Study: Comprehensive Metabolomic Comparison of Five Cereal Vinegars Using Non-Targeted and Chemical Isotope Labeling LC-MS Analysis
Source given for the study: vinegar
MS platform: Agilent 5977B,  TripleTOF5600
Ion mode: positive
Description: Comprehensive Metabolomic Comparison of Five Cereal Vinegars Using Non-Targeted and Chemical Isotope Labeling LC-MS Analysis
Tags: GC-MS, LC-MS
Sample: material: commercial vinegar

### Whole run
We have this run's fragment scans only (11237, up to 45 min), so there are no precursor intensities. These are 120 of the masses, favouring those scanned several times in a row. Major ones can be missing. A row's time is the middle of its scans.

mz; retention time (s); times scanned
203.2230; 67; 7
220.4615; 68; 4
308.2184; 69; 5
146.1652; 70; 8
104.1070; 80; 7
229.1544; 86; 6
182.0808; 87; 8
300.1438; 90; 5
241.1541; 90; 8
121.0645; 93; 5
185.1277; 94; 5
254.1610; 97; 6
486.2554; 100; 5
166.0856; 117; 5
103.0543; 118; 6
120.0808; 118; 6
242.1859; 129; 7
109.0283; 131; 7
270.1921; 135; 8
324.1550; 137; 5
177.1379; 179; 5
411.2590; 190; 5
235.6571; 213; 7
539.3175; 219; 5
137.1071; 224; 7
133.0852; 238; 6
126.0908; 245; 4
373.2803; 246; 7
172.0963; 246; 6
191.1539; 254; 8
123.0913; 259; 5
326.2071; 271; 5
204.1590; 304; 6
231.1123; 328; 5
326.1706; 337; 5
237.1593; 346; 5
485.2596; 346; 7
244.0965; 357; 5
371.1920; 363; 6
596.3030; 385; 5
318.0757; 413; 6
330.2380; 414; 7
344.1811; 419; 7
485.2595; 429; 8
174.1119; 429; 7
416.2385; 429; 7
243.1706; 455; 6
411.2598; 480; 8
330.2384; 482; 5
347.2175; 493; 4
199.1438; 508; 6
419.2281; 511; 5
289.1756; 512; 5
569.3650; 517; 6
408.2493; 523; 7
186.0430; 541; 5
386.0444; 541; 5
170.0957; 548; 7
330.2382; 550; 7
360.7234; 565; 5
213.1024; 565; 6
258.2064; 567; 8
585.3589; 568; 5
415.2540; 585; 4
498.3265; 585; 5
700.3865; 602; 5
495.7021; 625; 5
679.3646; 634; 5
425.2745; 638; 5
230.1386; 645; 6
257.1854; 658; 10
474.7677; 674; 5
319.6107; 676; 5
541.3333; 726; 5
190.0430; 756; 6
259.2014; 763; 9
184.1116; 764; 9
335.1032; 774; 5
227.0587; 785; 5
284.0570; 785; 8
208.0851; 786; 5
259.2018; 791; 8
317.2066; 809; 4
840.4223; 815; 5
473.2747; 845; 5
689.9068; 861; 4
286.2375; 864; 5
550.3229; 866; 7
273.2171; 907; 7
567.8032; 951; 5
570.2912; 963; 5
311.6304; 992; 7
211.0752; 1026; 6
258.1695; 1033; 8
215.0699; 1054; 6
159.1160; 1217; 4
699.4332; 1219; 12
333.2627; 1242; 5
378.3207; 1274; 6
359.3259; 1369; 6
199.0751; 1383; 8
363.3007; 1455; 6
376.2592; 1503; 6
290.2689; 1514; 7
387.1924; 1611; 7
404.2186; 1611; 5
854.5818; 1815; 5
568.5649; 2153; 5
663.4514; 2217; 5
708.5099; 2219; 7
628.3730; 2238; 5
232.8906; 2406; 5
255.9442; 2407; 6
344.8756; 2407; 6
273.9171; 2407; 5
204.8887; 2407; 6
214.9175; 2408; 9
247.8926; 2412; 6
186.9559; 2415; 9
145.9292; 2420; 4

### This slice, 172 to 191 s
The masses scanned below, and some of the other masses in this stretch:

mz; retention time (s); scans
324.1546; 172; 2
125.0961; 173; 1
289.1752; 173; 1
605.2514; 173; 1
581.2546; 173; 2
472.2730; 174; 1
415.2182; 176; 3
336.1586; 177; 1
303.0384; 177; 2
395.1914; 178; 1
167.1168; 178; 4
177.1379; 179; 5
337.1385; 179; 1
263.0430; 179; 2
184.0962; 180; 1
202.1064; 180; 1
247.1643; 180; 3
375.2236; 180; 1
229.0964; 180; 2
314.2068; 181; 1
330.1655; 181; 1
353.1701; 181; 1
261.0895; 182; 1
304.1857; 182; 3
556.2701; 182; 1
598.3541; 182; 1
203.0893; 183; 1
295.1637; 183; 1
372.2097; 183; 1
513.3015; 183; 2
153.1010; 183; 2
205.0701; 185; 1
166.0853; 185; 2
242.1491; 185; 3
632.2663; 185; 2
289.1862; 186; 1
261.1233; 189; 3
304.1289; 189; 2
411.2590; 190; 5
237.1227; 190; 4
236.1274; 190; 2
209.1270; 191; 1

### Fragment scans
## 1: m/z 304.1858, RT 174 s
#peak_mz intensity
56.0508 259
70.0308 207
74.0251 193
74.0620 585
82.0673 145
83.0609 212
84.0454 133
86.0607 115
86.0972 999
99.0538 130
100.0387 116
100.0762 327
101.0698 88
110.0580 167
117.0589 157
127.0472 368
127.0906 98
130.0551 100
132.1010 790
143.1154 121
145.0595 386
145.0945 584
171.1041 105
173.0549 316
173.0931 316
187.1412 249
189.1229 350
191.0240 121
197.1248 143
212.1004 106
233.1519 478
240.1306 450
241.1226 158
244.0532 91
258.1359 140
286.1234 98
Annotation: Best ion formula, uncertain: C13H26N3O5+.

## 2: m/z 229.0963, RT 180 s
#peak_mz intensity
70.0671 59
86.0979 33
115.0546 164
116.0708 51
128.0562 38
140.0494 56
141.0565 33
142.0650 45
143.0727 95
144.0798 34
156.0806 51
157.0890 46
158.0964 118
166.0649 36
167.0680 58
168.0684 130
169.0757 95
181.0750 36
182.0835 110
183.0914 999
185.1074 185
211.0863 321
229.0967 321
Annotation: C13H13N2O2+; most likely C13H12N2O2 as [M+H]+. No structure assigned.
Fragment ions: 115.0546 C9H7+ (C4H6N2O2 lost) | 140.0494 C10H6N+ (C3H7NO2 lost) | 142.0650 C10H8N+ (C3H5NO2 lost) | 156.0806 C11H10N+ (C2H3NO2 lost) | 158.0964 C11H12N+ (C2HNO2 lost) | 168.0684 C11H8N2+• | 169.0757 C11H9N2+ (C2H4O2 lost) | 182.0835 C12H10N2+• | 183.0914 C12H11N2+ (CH2O2 lost) | 185.1074 C12H13N2+ (CO2 lost) | 211.0863 C13H11N2O+ (H2O lost) | 229.0967 C13H13N2O2+ precursor

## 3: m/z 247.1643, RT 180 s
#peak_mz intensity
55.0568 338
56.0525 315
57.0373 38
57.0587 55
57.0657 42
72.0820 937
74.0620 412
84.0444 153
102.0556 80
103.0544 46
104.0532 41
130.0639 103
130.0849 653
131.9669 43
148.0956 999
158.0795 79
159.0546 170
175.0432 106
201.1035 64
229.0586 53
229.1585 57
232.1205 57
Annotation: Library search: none. No confident formula. Low-mass fragments fit 102.0556 C4H8NO2+, 84.0444 C4H6NO+.

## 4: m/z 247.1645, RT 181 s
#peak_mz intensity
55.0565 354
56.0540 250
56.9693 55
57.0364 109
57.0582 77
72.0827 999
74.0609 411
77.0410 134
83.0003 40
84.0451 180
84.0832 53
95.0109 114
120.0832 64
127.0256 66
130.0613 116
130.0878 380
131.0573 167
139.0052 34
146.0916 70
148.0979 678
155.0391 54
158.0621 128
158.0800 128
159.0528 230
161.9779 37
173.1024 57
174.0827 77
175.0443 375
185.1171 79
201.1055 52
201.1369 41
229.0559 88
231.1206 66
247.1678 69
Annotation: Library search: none. No confident formula. Low-mass fragments fit 148.0979 C6H14NO3+, 84.0451 C4H6NO+, 74.0609 C3H8NO+.

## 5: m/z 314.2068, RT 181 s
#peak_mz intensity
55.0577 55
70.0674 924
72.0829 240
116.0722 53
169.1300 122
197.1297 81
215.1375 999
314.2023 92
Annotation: Best ion formula, uncertain: C15H28N3O4+. This ion alone may not settle the call. Some main peaks are unassigned, so the spectrum may be mixed.

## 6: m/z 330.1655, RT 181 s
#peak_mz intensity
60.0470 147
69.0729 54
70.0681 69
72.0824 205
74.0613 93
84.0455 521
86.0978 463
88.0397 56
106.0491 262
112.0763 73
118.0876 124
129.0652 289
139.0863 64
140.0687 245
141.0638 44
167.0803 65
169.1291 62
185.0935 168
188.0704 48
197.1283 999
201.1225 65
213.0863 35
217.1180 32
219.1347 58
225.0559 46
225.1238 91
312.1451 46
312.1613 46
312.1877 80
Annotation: The ion is C14H24N3O6+.
Possible structures (probability): Glu-Ile-Ser, CCC(C)C(NC(=O)C(N)CCC(=O)O)C(=O)NC(CO)C(=O)O as [M+H-H2O]+ 0.09 | CCC(C)C(NC(=O)C1CCC(=O)N1)C(=O)NC(CO)C(=O)O as [M+H]+ (in silico) 0.06 | none of these 0.85
Fragment ions: 84.0455 C4H6NO+ | 88.0397 C3H6NO2+ | 106.0491 C3H8NO3+ | 112.0763 C6H10NO+ | 129.0652 C5H9N2O2+ | 139.0863 C7H11N2O+ (C7H13NO5 lost) | 185.0935 C8H13N2O3+ (C6H11NO3 lost) | 188.0704 C11H10NO2+ | 197.1283 C10H17N2O2+ (C4H7NO4 lost) | 201.1225 C9H17N2O3+ (C5H7NO3 lost) | 219.1347 C9H19N2O4+ (C5H5NO2 lost) | 225.1238 C11H17N2O3+ (C3H7NO3 lost)

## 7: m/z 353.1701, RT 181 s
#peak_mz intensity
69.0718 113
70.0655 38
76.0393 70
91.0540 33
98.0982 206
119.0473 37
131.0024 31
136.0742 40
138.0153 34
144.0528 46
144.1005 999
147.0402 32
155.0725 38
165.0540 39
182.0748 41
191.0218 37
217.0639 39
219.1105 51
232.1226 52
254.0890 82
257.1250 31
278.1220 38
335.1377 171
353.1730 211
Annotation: Best ion formula, uncertain: C17H25N2O6+.

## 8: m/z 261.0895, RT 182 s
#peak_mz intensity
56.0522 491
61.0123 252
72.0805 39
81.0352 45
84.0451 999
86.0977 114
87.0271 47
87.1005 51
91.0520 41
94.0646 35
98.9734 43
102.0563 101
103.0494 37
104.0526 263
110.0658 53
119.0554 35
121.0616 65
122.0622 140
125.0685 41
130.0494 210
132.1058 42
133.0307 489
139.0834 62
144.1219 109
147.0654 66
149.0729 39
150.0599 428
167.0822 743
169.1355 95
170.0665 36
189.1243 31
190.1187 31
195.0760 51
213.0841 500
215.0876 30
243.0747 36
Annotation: The ion is C10H17N2O4S+. A better scan would help confirm this.

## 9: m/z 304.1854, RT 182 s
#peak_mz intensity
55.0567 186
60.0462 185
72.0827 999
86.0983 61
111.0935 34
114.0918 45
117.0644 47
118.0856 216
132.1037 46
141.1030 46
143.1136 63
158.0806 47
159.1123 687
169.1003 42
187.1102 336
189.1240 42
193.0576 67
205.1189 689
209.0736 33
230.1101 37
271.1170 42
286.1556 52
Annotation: C13H26N3O5+; most likely C13H25N3O5 as [M+H]+. No structure assigned. A better scan would help confirm this.
Possible structures for C13H25N3O5 [M+H]+ (probability): Val-Ser-Val, CC(C)C(N)C(=O)NC(CO)C(=O)NC(C(=O)O)C(C)C 0.44 | none of these 0.56
Fragment ions: 114.0918 C6H12NO+ (C7H14N2O4 lost) | 118.0856 C5H12NO2+ (C8H14N2O3 lost) | 141.1030 C7H13N2O+ (C6H13NO4 lost) | 158.0806 C7H12NO3+ (C6H14N2O2 lost) | 159.1123 C7H15N2O2+ (C6H11NO3 lost) | 187.1102 C11H13N3+• | 189.1240 C8H17N2O3+ (C5H9NO2 lost) | 205.1189 C8H17N2O4+ (C5H9NO lost)

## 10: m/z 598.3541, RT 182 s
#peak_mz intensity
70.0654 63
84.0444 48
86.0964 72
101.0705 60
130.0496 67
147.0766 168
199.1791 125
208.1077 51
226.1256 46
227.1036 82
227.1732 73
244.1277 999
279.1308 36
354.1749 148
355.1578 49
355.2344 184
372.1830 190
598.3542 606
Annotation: C27H48N7O8+; most likely C27H47N7O8 as [M+H]+. No structure assigned. Class: Polypeptides.
Fragment ions: 70.0654 C4H8N+ | 84.0444 C4H6NO+ | 86.0964 C5H12N+ | 101.0705 C4H9N2O+ | 130.0496 C5H8NO3+ | 147.0766 C5H11N2O3+ | 208.1077 C10H14N3O2+ | 244.1277 C8H16N6O3+• | 354.1749 C10H24N7O7+ | 355.1578 C10H23N6O8+ | 372.1830 C10H26N7O8+ | 598.3542 C27H48N7O8+ precursor

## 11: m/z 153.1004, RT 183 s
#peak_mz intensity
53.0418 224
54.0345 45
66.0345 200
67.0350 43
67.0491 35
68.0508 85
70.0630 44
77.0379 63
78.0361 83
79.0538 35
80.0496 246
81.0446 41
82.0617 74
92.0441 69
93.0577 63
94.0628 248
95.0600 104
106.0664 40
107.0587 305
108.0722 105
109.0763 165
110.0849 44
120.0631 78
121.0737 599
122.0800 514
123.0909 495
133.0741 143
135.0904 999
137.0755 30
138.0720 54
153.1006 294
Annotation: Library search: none. No confident formula. Losses from the precursor: H2O to 135.0904, CH2O to 123.0909, CH4O to 121.0737, C2H6O to 107.0587. Low-mass fragments fit 109.0763 C6H9N2+, 95.0600 C5H7N2+, 80.0496 C5H6N+.

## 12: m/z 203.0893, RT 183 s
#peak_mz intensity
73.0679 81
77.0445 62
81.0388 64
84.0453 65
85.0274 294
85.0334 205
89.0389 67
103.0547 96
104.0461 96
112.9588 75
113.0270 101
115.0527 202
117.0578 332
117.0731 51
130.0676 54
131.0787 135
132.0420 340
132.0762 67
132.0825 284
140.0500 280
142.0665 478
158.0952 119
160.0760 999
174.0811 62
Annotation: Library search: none. No confident formula. Low-mass fragments fit 103.0547 C8H7+, 89.0389 C7H5+, 84.0453 C4H6NO+.

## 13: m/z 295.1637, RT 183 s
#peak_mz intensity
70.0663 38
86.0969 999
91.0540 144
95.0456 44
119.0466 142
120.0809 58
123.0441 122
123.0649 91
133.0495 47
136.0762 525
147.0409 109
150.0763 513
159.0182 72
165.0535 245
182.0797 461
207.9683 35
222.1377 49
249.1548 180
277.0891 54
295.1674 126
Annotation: Tentatively H-Leu-Tyr-OH, CC(C)CC(N)C(=O)NC(Cc1ccc(O)cc1)C(=O)O or a related isomer (C15H22N2O4, [M+H]+). Class: Carboxylic acids and derivatives.
Fragment ions: 86.0969 C5H12N+ | 91.0540 C7H7+ | 120.0809 C8H10N+ (C7H13NO4 lost) | 123.0441 C7H7O2+ (C8H16N2O2 lost) | 123.0649 C4H11O4+ (C11H12N2 lost) | 133.0495 C5H9O4+ (C10H14N2 lost) | 136.0762 C8H10NO+ (C7H13NO3 lost) | 147.0409 C4H7N2O4+ (C11H16 lost) | 150.0763 C5H12NO4+ (C10H11N lost) | 295.1674 C15H23N2O4+ precursor

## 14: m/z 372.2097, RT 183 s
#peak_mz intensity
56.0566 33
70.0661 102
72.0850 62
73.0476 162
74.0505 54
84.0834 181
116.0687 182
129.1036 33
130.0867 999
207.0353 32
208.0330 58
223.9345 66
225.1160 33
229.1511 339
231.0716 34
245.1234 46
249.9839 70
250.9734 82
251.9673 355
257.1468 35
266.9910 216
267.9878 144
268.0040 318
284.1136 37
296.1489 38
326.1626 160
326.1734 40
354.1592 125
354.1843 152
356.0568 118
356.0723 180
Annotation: Best ion formula, uncertain: C17H30N3O6+. A better scan would help confirm this.

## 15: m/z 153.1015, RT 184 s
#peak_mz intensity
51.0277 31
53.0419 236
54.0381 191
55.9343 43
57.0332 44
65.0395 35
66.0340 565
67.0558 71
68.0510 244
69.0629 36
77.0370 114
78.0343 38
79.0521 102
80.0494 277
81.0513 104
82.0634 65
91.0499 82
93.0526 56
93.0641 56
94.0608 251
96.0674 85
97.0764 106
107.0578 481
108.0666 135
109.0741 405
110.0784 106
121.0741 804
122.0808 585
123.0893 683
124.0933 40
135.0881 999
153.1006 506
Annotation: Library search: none. No confident formula. Low-mass fragments fit 108.0666 C3H10NO3+, 97.0764 C5H9N2+, 80.0494 C5H6N+, 66.0340 C4H4N+.

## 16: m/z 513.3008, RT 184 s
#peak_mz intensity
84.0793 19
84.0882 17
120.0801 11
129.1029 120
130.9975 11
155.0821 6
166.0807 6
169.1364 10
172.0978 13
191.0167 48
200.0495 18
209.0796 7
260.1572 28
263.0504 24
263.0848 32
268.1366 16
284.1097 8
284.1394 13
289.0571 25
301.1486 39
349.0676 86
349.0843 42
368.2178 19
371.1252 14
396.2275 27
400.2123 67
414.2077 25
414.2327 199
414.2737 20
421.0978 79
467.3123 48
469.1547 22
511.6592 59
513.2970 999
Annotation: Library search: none. No confident formula. Low-mass fragments fit 172.0978 C8H14NO3+, 129.1029 C6H13N2O+.

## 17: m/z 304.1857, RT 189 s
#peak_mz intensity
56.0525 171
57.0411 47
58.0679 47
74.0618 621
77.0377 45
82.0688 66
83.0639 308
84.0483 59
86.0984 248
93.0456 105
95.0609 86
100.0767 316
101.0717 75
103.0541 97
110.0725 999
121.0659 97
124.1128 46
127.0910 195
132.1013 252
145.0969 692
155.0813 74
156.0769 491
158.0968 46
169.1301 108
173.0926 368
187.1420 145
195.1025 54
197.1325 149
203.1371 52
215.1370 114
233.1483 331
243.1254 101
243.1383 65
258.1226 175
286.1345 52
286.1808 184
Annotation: C13H26N3O5+; most likely C13H25N3O5 as [M+H]+. No structure assigned. A better scan would help confirm this.
Possible structures for C13H25N3O5 [M+H]+ (probability): Val-Ser-Val, CC(C)C(N)C(=O)NC(CO)C(=O)NC(C(=O)O)C(C)C 0.39 | none of these 0.61
Fragment ions: 77.0377 C6H5+ | 93.0456 C5H5N2+ | 95.0609 C5H7N2+ | 100.0767 C5H10NO+ | 101.0717 C4H9N2O+ | 103.0541 C8H7+ | 121.0659 C8H9O+ | 124.1128 C8H14N+ (C5H12N2O5 lost) | 132.1013 C6H14NO2+ (C7H12N2O3 lost) | 145.0969 C6H13N2O2+ (C7H13NO3 lost) | 155.0813 C7H11N2O2+ (C6H15NO3 lost) | 156.0769 C6H10N3O2+ (C7H16O3 lost) | 158.0968 C11H12N+ | 173.0926 C7H13N2O3+ (C6H13NO2 lost) | 195.1025 C11H15O3+ | 258.1226 C11H18N2O5+•

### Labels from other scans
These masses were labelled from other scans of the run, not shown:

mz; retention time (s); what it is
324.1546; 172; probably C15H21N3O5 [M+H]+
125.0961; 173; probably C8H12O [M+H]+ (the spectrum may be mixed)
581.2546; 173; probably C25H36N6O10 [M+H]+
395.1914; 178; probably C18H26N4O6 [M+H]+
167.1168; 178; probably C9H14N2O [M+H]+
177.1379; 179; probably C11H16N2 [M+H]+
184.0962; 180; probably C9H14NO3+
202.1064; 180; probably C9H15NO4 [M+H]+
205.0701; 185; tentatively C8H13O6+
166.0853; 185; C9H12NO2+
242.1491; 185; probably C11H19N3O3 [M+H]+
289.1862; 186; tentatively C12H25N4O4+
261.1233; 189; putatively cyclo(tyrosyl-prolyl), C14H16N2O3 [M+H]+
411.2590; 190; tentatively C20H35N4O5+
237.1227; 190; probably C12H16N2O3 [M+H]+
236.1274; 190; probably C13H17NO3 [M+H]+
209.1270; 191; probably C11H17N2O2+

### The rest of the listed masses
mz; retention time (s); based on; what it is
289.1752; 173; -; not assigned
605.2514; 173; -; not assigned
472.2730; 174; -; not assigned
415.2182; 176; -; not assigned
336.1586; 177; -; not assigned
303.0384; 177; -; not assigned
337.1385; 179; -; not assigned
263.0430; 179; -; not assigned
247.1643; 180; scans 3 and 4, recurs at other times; not assigned (perhaps background, or a peak's tail)
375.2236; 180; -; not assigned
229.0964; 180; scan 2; probably C13H12N2O2 [M+H]+
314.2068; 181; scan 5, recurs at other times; tentatively C15H28N3O4+ (the spectrum may be mixed) (perhaps background, or a peak's tail)
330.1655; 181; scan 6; C14H24N3O6+
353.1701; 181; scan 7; tentatively C17H25N2O6+
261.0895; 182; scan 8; probably C10H17N2O4S+
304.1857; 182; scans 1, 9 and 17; probably C13H25N3O5 [M+H]+
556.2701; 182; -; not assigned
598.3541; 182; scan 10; probably C27H47N7O8 [M+H]+
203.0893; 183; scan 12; not assigned
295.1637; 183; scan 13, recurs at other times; tentatively H-Leu-Tyr-OH or an isomer, C15H22N2O4 [M+H]+ (perhaps background, or a peak's tail)
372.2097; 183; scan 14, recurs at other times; tentatively C17H30N3O6+ (perhaps background, or a peak's tail)
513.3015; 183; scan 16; not assigned
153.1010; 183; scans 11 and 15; not assigned
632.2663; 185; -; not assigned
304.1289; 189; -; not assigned